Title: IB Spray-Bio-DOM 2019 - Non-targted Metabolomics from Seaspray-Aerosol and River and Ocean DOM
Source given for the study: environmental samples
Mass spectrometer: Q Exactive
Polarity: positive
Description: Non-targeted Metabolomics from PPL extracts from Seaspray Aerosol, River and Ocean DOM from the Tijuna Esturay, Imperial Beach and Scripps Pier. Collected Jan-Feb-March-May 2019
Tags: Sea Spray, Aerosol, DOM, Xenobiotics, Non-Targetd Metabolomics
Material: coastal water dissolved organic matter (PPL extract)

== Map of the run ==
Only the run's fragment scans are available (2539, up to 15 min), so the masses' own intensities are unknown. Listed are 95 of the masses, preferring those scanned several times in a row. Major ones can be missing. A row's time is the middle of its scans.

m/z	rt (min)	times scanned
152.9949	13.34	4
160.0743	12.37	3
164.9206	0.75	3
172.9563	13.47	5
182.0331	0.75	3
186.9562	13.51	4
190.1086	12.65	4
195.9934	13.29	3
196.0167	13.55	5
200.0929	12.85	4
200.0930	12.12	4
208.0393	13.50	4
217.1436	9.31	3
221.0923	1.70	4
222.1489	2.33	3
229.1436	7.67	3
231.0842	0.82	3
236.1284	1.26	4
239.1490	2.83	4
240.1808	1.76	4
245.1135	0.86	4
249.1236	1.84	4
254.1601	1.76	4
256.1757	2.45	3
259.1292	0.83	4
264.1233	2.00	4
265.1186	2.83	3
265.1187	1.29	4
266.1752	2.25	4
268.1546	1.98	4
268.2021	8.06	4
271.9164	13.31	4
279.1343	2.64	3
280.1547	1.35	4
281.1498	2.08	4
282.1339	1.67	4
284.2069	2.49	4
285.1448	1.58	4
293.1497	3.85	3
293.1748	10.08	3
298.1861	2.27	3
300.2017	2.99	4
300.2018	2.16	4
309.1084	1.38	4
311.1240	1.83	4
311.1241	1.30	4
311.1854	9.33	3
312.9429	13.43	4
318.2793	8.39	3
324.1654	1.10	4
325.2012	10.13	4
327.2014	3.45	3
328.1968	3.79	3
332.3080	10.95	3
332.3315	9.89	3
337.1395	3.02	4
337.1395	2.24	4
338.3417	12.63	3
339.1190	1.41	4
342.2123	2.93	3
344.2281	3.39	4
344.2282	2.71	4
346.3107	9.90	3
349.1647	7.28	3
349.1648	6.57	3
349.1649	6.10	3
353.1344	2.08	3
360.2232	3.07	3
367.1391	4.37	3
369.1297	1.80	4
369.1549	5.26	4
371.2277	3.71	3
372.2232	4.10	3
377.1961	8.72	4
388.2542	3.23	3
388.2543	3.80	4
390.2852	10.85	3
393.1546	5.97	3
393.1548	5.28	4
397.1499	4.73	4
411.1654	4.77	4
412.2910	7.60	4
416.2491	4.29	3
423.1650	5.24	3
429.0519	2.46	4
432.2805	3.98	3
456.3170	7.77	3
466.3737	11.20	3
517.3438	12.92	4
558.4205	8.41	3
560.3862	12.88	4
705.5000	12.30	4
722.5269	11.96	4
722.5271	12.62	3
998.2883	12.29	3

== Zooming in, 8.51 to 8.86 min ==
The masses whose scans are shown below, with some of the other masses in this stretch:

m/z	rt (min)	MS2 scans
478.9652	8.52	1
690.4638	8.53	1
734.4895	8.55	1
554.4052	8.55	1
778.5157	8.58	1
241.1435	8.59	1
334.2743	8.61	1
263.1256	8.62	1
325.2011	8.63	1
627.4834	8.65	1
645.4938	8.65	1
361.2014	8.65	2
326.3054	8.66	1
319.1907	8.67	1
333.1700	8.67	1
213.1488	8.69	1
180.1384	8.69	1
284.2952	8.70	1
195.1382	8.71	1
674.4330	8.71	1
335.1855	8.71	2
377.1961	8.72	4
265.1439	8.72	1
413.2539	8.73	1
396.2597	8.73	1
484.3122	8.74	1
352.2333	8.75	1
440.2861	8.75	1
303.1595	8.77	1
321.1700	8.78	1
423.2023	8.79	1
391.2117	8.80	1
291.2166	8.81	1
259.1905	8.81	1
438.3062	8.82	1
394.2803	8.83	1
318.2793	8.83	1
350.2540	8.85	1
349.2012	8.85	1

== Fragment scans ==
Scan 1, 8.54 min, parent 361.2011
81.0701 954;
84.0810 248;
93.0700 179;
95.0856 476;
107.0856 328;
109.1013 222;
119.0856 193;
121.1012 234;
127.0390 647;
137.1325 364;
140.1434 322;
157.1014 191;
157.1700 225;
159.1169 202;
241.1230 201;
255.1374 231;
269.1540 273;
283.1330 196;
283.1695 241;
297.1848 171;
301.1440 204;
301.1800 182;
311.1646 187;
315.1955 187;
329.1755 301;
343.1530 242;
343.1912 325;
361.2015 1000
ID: Precursor loses H2O to 343.1912, CH4O to 329.1755, CH2O2 to 315.1955, C2H4O2 to 301.1800. Fragments with one fitting formula: 159.1169 C12H15+, 157.1700 C9H21N2+, 157.1014 C12H13+, 140.1434 C9H18N+, 137.1325 C10H17+, 127.0390 C6H7O3+, 121.1012 C9H13+, 119.0856 C9H11+, 109.1013 C8H13+, 107.0856 C8H11+, 95.0856 C7H11+, 93.0700 C7H9+, 84.0810 C5H10N+, 81.0701 C6H9+. Often a marker: 84.0810 (lysine or pipecolate immonium); isomers are possible.

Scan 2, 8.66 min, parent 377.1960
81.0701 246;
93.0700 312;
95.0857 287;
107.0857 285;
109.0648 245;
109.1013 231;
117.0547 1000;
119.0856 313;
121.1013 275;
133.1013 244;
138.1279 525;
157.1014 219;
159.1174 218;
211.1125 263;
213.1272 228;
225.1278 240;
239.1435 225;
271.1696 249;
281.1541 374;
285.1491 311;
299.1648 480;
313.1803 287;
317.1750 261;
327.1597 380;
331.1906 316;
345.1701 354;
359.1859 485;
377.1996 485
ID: Composition C21H29O6+; not identified further.
Fragment ions: 81.0701 C6H9+; 93.0700 C7H9+; 95.0857 C7H11+; 107.0857 C8H11+; 109.0648 C7H9O+; 109.1013 C8H13+; 117.0547 C5H9O3+; 119.0856 C9H11+; 121.1013 C9H13+; 133.1013 C10H13+; 157.1014 C12H13+; 159.1174 C12H15+; 211.1125 C15H15O+; 213.1272 C15H17O+; 225.1278 C16H17O+; 239.1435 C17H19O+; 271.1696 C18H23O2+; 281.1541 C19H21O2+; 285.1491 C18H21O3+ loss of C3H8O3; 299.1648 C19H23O3+ loss of C2H6O3; 313.1803 C20H25O3+ loss of CH2O2 + H2O; 317.1750 C19H25O4+ loss of C2H4O2; 327.1597 C20H23O4+; 331.1906 C20H27O4+ loss of CH2O2; 345.1701 C20H25O5+ loss of CH4O; 359.1859 C21H27O5+ loss of H2O; 377.1996 C21H29O6+ precursor

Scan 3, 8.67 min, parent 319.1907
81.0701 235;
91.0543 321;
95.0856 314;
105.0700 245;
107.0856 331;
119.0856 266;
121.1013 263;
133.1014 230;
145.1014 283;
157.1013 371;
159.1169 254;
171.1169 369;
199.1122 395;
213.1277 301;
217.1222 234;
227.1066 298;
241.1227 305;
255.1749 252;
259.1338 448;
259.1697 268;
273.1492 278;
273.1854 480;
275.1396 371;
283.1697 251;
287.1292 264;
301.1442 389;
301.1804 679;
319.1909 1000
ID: Composition C19H27O4+; not identified further.
Fragment ions: 81.0701 C6H9+; 91.0543 C7H7+; 95.0856 C7H11+; 105.0700 C8H9+; 107.0856 C8H11+; 119.0856 C9H11+; 121.1013 C9H13+; 133.1014 C10H13+; 145.1014 C11H13+; 157.1013 C12H13+; 159.1169 C12H15+; 171.1169 C13H15+; 199.1122 C14H15O+; 213.1277 C15H17O+; 217.1222 C14H17O2+; 241.1227 C16H17O2+; 255.1749 C18H23O+ loss of CH2O2 + H2O; 259.1338 C16H19O3+ loss of C3H8O; 259.1697 C17H23O2+ loss of C2H4O2; 273.1492 C17H21O3+ loss of C2H6O; 273.1854 C18H25O2+ loss of CH2O2; 283.1697 C19H23O2+ loss of 2 H2O; 301.1804 C19H25O3+ loss of H2O; 319.1909 C19H27O4+ precursor

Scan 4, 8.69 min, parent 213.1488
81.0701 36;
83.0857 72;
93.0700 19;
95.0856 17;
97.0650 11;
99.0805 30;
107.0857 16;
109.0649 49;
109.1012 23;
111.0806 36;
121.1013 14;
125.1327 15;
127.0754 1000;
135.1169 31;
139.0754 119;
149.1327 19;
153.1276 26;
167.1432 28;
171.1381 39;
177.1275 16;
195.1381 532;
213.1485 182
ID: Composition C12H21O3+; not identified further.
Fragment ions: 83.0857 C6H11+; 109.0649 C7H9O+; 127.0754 C7H11O2+ loss of C5H10O; 139.0754 C8H11O2+ loss of C4H10O; 195.1381 C12H19O2+ loss of H2O; 213.1485 C12H21O3+ precursor

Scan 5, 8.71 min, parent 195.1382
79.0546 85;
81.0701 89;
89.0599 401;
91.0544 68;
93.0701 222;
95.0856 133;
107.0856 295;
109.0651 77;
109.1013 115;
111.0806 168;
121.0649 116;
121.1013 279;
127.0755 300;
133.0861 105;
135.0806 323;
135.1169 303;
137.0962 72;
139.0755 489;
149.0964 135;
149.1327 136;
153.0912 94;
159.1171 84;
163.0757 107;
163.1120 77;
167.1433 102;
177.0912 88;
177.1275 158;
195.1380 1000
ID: Composition C12H19O2+; not identified further.
Fragment ions: 79.0546 C6H7+; 81.0701 C6H9+; 91.0544 C7H7+; 93.0701 C7H9+; 95.0856 C7H11+; 107.0856 C8H11+ loss of C4H8O2; 109.0651 C7H9O+ loss of C5H10O; 109.1013 C8H13+ loss of C4H6O2; 111.0806 C7H11O+ loss of C5H8O; 121.0649 C8H9O+ loss of C4H10O; 121.1013 C9H13+ loss of C3H6O2; 127.0755 C7H11O2+ loss of C5H8; 135.0806 C9H11O+ loss of C3H8O; 135.1169 C10H15+ loss of C2H4O2; 137.0962 C9H13O+ loss of C3H6O; 139.0755 C8H11O2+ loss of C4H8; 149.0964 C10H13O+ loss of C2H6O; 149.1327 C11H17+ loss of CH2O2; 153.0912 C9H13O2+ loss of C3H6; 159.1171 C12H15+ loss of 2 H2O; 163.1120 C11H15O+ loss of CH4O; 167.1433 C11H19O+ loss of CO; 177.1275 C12H17O+ loss of H2O; 195.1380 C12H19O2+ precursor

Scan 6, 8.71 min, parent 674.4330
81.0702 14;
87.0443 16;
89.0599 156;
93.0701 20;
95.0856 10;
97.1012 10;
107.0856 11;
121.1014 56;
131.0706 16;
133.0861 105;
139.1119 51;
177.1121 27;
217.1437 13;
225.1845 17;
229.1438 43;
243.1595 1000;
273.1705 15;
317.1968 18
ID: C31H64NO14+; most likely C31H60O14 as [M+NH4]+. No structure assigned.
Fragment ions: 89.0599 C4H9O2+; 121.1014 C9H13+; 133.0861 C6H13O3+; 139.1119 C9H15O+; 229.1438 C12H21O4+; 243.1595 C13H23O4+

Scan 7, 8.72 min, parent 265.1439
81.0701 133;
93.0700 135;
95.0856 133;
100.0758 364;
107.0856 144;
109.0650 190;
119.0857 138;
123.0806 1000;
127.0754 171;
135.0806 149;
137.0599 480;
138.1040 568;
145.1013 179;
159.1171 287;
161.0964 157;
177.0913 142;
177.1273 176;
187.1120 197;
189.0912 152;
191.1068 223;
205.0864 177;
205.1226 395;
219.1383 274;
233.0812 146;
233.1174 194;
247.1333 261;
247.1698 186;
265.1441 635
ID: Composition C15H21O4+; not identified further.
Fragment ions: 81.0701 C6H9+; 93.0700 C7H9+; 95.0856 C7H11+; 107.0856 C8H11+; 109.0650 C7H9O+; 119.0857 C9H11+; 123.0806 C8H11O+; 127.0754 C7H11O2+; 135.0806 C9H11O+; 137.0599 C8H9O2+; 145.1013 C11H13+; 159.1171 C12H15+; 161.0964 C11H13O+; 177.0913 C11H13O2+ loss of C4H8O2; 177.1273 C12H17O+ loss of C3H4O3; 187.1120 C13H15O+ loss of C2H6O3; 189.0912 C12H13O2+ loss of C3H8O2; 191.1068 C12H15O2+ loss of C3H6O2; 205.0864 C12H13O3+ loss of C3H8O; 205.1226 C13H17O2+ loss of C2H4O2; 219.1383 C14H19O2+ loss of CH2O2; 233.1174 C14H17O3+ loss of CH4O; 247.1333 C15H19O3+ loss of H2O; 265.1441 C15H21O4+ precursor

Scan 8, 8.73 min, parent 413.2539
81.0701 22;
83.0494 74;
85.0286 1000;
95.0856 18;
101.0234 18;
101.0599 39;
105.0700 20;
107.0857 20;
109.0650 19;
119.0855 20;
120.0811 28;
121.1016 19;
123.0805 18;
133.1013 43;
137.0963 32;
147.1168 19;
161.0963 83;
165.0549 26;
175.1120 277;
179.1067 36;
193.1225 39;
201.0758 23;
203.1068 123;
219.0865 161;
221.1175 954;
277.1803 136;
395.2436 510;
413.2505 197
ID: Ion formula probably C22H37O7+.
Fragment ions: 83.0494 C5H7O+; 85.0286 C4H5O2+; 133.1013 C10H13+; 161.0963 C11H13O+; 175.1120 C12H15O+; 203.1068 C13H15O2+; 219.0865 C9H15O6+; 221.1175 C13H17O3+; 277.1803 C17H25O3+; 395.2436 C22H35O6+ loss of H2O; 413.2505 C22H37O7+ precursor

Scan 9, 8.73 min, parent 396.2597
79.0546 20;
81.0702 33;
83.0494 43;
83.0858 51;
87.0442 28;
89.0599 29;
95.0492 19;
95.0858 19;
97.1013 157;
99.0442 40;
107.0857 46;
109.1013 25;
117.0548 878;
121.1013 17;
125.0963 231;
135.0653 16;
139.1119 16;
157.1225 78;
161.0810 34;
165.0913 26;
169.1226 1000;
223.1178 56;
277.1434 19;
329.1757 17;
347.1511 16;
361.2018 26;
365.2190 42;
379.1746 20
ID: C18H38NO8+; most likely C18H34O8 as [M+NH4]+. No structure assigned.
Fragment ions: 83.0494 C5H7O+; 83.0858 C6H11+; 97.1013 C7H13+; 107.0857 C8H11+; 117.0548 C5H9O3+; 125.0963 C8H13O+; 157.1225 C9H17O2+; 169.1226 C10H17O2+; 223.1178 C9H19O6+

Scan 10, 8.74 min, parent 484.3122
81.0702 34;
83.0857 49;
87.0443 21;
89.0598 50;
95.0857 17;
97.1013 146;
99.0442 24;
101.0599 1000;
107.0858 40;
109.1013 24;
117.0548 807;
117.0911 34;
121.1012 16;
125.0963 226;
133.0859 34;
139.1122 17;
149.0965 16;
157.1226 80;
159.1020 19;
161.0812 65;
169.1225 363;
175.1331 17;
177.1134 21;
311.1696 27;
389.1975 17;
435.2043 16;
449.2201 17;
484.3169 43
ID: C22H46NO10+; most likely C22H42O10 as [M+NH4]+. No structure assigned.
Fragment ions: 83.0857 C6H11+; 89.0598 C4H9O2+; 97.1013 C7H13+; 101.0599 C5H9O2+; 107.0858 C8H11+; 117.0548 C5H9O3+; 125.0963 C8H13O+; 157.1226 C9H17O2+; 161.0812 C7H13O4+; 169.1225 C10H17O2+; 484.3169 C22H46NO10+ precursor

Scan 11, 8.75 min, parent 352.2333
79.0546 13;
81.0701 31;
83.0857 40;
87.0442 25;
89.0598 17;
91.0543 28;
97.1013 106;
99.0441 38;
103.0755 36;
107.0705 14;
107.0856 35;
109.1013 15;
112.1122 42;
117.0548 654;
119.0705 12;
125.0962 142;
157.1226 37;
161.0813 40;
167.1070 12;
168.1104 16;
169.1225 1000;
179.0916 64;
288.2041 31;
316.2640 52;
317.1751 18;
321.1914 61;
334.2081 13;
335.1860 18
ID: C16H34NO7+; most likely C16H30O7 as [M+NH4]+. No structure assigned.
Fragment ions: 83.0857 C6H11+; 97.1013 C7H13+; 117.0548 C5H9O3+; 125.0962 C8H13O+; 161.0813 C7H13O4+; 169.1225 C10H17O2+; 179.0916 C7H15O5+; 321.1914 C15H29O7+ loss of CH5N

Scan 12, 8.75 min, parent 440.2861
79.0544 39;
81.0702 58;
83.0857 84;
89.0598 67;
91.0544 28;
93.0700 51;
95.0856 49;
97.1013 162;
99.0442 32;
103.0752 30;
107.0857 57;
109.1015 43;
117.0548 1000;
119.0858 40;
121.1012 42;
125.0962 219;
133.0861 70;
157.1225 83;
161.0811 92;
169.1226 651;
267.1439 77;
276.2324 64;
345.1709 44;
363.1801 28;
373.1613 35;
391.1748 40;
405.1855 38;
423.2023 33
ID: C20H42NO9+; most likely C20H38O9 as [M+NH4]+. No structure assigned.
Fragment ions: 81.0702 C6H9+; 83.0857 C6H11+; 89.0598 C4H9O2+; 93.0700 C7H9+; 95.0856 C7H11+; 97.1013 C7H13+; 107.0857 C8H11+; 109.1015 C8H13+; 117.0548 C5H9O3+; 121.1012 C9H13+; 125.0962 C8H13O+; 133.0861 C6H13O3+; 157.1225 C9H17O2+; 161.0811 C7H13O4+; 169.1226 C10H17O2+; 267.1439 C11H23O7+; 276.2324 C18H30NO+

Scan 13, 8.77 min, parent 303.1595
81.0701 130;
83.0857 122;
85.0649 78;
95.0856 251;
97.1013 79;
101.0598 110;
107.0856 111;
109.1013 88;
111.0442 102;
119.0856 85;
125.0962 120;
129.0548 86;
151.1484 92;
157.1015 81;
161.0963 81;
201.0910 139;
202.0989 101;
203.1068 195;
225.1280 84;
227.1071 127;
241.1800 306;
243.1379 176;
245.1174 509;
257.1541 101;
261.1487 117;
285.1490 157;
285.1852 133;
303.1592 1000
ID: Ion formula probably C18H23O4+.
Fragment ions: 81.0701 C6H9+; 83.0857 C6H11+; 85.0649 C5H9O+; 95.0856 C7H11+; 97.1013 C7H13+; 101.0598 C5H9O2+; 107.0856 C8H11+; 109.1013 C8H13+; 111.0442 C6H7O2+; 119.0856 C9H11+; 125.0962 C8H13O+; 129.0548 C6H9O3+; 151.1484 C11H19+; 157.1015 C12H13+; 161.0963 C11H13O+; 201.0910 C13H13O2+; 202.0989 C13H14O2+•; 203.1068 C13H15O2+; 225.1280 C16H17O+ loss of C2H6O3; 227.1071 C15H15O2+ loss of C3H8O2; 243.1379 C16H19O2+ loss of C2H4O2; 245.1174 C15H17O3+ loss of C3H6O; 257.1541 C17H21O2+ loss of CH2O2; 261.1487 C16H21O3+ loss of C2H2O; 285.1490 C18H21O3+ loss of H2O; 303.1592 C18H23O4+ precursor

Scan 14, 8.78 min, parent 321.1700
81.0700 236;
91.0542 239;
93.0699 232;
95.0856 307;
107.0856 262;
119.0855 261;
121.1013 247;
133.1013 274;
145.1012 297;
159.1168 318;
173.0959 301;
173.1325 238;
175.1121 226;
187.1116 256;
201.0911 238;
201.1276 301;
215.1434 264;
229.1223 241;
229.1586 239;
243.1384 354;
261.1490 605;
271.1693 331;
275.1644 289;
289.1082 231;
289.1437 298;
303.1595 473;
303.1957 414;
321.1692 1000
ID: C18H25O5+; most likely C18H24O5 as [M+H]+. No structure assigned.
Fragment ions: 81.0700 C6H9+; 91.0542 C7H7+; 93.0699 C7H9+; 95.0856 C7H11+; 107.0856 C8H11+; 119.0855 C9H11+; 121.1013 C9H13+; 133.1013 C10H13+; 145.1012 C11H13+; 159.1168 C12H15+; 173.0959 C12H13O+; 173.1325 C13H17+; 175.1121 C12H15O+; 187.1116 C13H15O+; 201.0911 C13H13O2+; 201.1276 C14H17O+; 215.1434 C15H19O+; 229.1223 C15H17O2+ loss of C3H8O3; 229.1586 C16H21O+ loss of C2H4O4; 243.1384 C16H19O2+ loss of C2H6O3; 261.1490 C16H21O3+ loss of C2H4O2; 275.1644 C17H23O3+ loss of CH2O2; 289.1437 C17H21O4+ loss of CH4O; 303.1595 C18H23O4+ loss of H2O; 321.1692 C18H25O5+ precursor

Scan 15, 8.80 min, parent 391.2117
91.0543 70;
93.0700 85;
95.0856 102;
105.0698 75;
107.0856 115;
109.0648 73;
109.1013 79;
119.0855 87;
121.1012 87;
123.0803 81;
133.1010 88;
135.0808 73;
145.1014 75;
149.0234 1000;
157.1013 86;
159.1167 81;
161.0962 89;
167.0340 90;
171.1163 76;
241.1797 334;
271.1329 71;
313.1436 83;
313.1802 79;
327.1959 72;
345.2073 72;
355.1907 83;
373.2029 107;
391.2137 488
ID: Composition C22H31O6+; not identified further.
Fragment ions: 91.0543 C7H7+; 93.0700 C7H9+; 95.0856 C7H11+; 105.0698 C8H9+; 107.0856 C8H11+; 109.0648 C7H9O+; 109.1013 C8H13+; 119.0855 C9H11+; 121.1012 C9H13+; 123.0803 C8H11O+; 133.1010 C10H13+; 135.0808 C9H11O+; 145.1014 C11H13+; 149.0234 C8H5O3+; 157.1013 C12H13+; 159.1167 C12H15+; 161.0962 C11H13O+; 167.0340 C8H7O4+; 171.1163 C13H15+; 241.1797 C14H25O3+; 271.1329 C17H19O3+; 313.1436 C19H21O4+; 313.1802 C20H25O3+ loss of C2H6O3; 327.1959 C21H27O3+ loss of CH2O2 + H2O; 345.2073 C21H29O4+ loss of CH2O2; 355.1907 C22H27O4+ loss of 2 H2O; 391.2137 C22H31O6+ precursor

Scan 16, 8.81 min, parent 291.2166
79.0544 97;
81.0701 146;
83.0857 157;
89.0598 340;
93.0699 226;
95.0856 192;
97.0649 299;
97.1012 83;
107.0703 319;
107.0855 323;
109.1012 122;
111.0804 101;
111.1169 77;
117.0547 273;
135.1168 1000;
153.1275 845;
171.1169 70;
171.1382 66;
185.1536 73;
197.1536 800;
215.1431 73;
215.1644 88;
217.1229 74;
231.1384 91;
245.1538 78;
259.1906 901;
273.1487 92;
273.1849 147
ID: C15H31O5+; most likely C15H30O5 as [M+H]+. No structure assigned. Class: Fatty Acyls.
Fragment ions: 79.0544 C6H7+; 81.0701 C6H9+; 83.0857 C6H11+; 89.0598 C4H9O2+; 93.0699 C7H9+; 95.0856 C7H11+; 97.0649 C6H9O+; 97.1012 C7H13+; 107.0703 C4H11O3+; 107.0855 C8H11+; 109.1012 C8H13+; 111.0804 C7H11O+; 111.1169 C8H15+; 117.0547 C5H9O3+; 135.1168 C10H15+; 153.1275 C10H17O+; 171.1382 C10H19O2+; 185.1536 C11H21O2+; 197.1536 C12H21O2+; 215.1644 C12H23O3+ loss of C3H8O2; 259.1906 C14H27O4+ loss of CH4O

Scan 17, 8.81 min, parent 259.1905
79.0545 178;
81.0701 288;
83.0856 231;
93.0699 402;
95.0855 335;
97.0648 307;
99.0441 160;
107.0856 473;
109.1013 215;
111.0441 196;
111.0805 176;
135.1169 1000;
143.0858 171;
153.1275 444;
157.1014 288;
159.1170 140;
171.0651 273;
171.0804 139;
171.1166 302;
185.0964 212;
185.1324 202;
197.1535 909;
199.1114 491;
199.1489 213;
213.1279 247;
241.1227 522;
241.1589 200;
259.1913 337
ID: C14H27O4+; most likely C14H26O4 as [M+H]+. No structure assigned.
Fragment ions: 79.0545 C6H7+; 81.0701 C6H9+; 83.0856 C6H11+; 93.0699 C7H9+; 95.0855 C7H11+; 97.0648 C6H9O+; 99.0441 C5H7O2+; 107.0856 C8H11+; 109.1013 C8H13+; 111.0441 C6H7O2+; 111.0805 C7H11O+; 135.1169 C10H15+; 143.0858 C11H11+; 153.1275 C10H17O+; 157.1014 C12H13+; 159.1170 C12H15+; 171.1166 C13H15+; 197.1535 C12H21O2+ loss of C2H6O2; 259.1913 C14H27O4+ precursor
Possible structures for C14H26O4 [M+H]+ (probability): C=CCCCCCCCC(=O)OCCOCCO (in silico): 13%; something else: 87%

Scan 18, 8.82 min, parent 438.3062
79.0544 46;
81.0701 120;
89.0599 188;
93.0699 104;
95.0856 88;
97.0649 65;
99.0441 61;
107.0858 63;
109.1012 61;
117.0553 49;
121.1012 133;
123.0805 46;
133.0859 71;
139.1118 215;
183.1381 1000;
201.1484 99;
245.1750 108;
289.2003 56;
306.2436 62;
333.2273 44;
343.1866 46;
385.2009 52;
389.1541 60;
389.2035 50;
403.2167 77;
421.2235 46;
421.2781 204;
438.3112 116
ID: C21H44NO8+; most likely C21H40O8 as [M+NH4]+. No structure assigned.
Fragment ions: 79.0544 C6H7+; 81.0701 C6H9+; 89.0599 C4H9O2+; 93.0699 C7H9+; 95.0856 C7H11+; 97.0649 C6H9O+; 99.0441 C5H7O2+; 107.0858 C8H11+; 109.1012 C8H13+; 117.0553 C5H9O3+; 121.1012 C9H13+; 123.0805 C8H11O+; 133.0859 C6H13O3+; 139.1118 C9H15O+; 183.1381 C11H19O2+; 201.1484 C11H21O3+; 245.1750 C13H25O4+; 289.2003 C15H29O5+; 306.2436 C19H32NO2+; 333.2273 C17H33O6+; 438.3112 C21H44NO8+ precursor

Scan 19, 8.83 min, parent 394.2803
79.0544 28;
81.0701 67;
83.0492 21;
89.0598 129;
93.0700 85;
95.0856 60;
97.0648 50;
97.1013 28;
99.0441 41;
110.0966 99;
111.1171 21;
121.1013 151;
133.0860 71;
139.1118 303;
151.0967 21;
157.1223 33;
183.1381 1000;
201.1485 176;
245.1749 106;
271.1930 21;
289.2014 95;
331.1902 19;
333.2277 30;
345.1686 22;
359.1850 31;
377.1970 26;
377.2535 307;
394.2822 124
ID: Ion formula probably C19H40NO7+.
Fragment ions: 81.0701 C6H9+; 89.0598 C4H9O2+; 93.0700 C7H9+; 95.0856 C7H11+; 97.0648 C6H9O+; 99.0441 C5H7O2+; 121.1013 C9H13+; 133.0860 C6H13O3+; 139.1118 C9H15O+; 183.1381 C11H19O2+; 201.1485 C11H21O3+; 245.1749 C13H25O4+; 289.2014 C15H29O5+; 377.2535 C19H37O7+ loss of NH3; 394.2822 C19H40NO7+ precursor

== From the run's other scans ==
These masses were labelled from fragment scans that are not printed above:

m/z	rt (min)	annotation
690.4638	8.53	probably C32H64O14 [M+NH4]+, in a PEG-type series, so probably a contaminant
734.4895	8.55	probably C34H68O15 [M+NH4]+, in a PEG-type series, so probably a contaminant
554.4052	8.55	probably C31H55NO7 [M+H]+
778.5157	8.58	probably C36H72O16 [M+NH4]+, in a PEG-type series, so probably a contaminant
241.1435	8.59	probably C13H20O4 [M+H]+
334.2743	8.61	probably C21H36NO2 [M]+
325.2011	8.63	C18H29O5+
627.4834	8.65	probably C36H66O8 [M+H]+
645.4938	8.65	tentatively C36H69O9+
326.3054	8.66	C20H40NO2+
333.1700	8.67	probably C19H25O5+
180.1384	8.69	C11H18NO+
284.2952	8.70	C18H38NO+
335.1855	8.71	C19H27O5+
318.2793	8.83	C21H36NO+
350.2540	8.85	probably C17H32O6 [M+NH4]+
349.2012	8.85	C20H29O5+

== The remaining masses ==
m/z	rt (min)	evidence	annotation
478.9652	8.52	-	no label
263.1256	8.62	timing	probably [M+Na]+ of the molecule that gives 241.1435 (C13H20O4)
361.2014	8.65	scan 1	no label
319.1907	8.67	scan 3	C19H27O4+
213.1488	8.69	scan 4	C12H21O3+
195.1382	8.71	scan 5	C12H19O2+
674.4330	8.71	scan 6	probably C31H60O14 [M+NH4]+
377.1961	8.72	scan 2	C21H29O6+
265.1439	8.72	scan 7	C15H21O4+
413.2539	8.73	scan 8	tentatively C22H37O7+
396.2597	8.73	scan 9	probably C18H34O8 [M+NH4]+
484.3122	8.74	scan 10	probably C22H42O10 [M+NH4]+
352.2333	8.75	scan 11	probably C16H30O7 [M+NH4]+
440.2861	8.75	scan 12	probably C20H38O9 [M+NH4]+
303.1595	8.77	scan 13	tentatively C18H23O4+
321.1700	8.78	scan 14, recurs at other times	probably C18H24O5 [M+H]+ (perhaps background, or a peak's tail)
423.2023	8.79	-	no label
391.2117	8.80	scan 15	C22H31O6+
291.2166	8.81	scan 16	probably C15H30O5 [M+H]+
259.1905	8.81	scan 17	probably C14H26O4 [M+H]+
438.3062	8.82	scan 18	probably C21H40O8 [M+NH4]+
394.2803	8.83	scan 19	tentatively C19H40NO7+

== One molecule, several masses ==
- At 8.59 min, 2 masses probably come from one molecule, C13H20O4: 241.1435 [M+H]+ and 263.1256 [M+Na]+.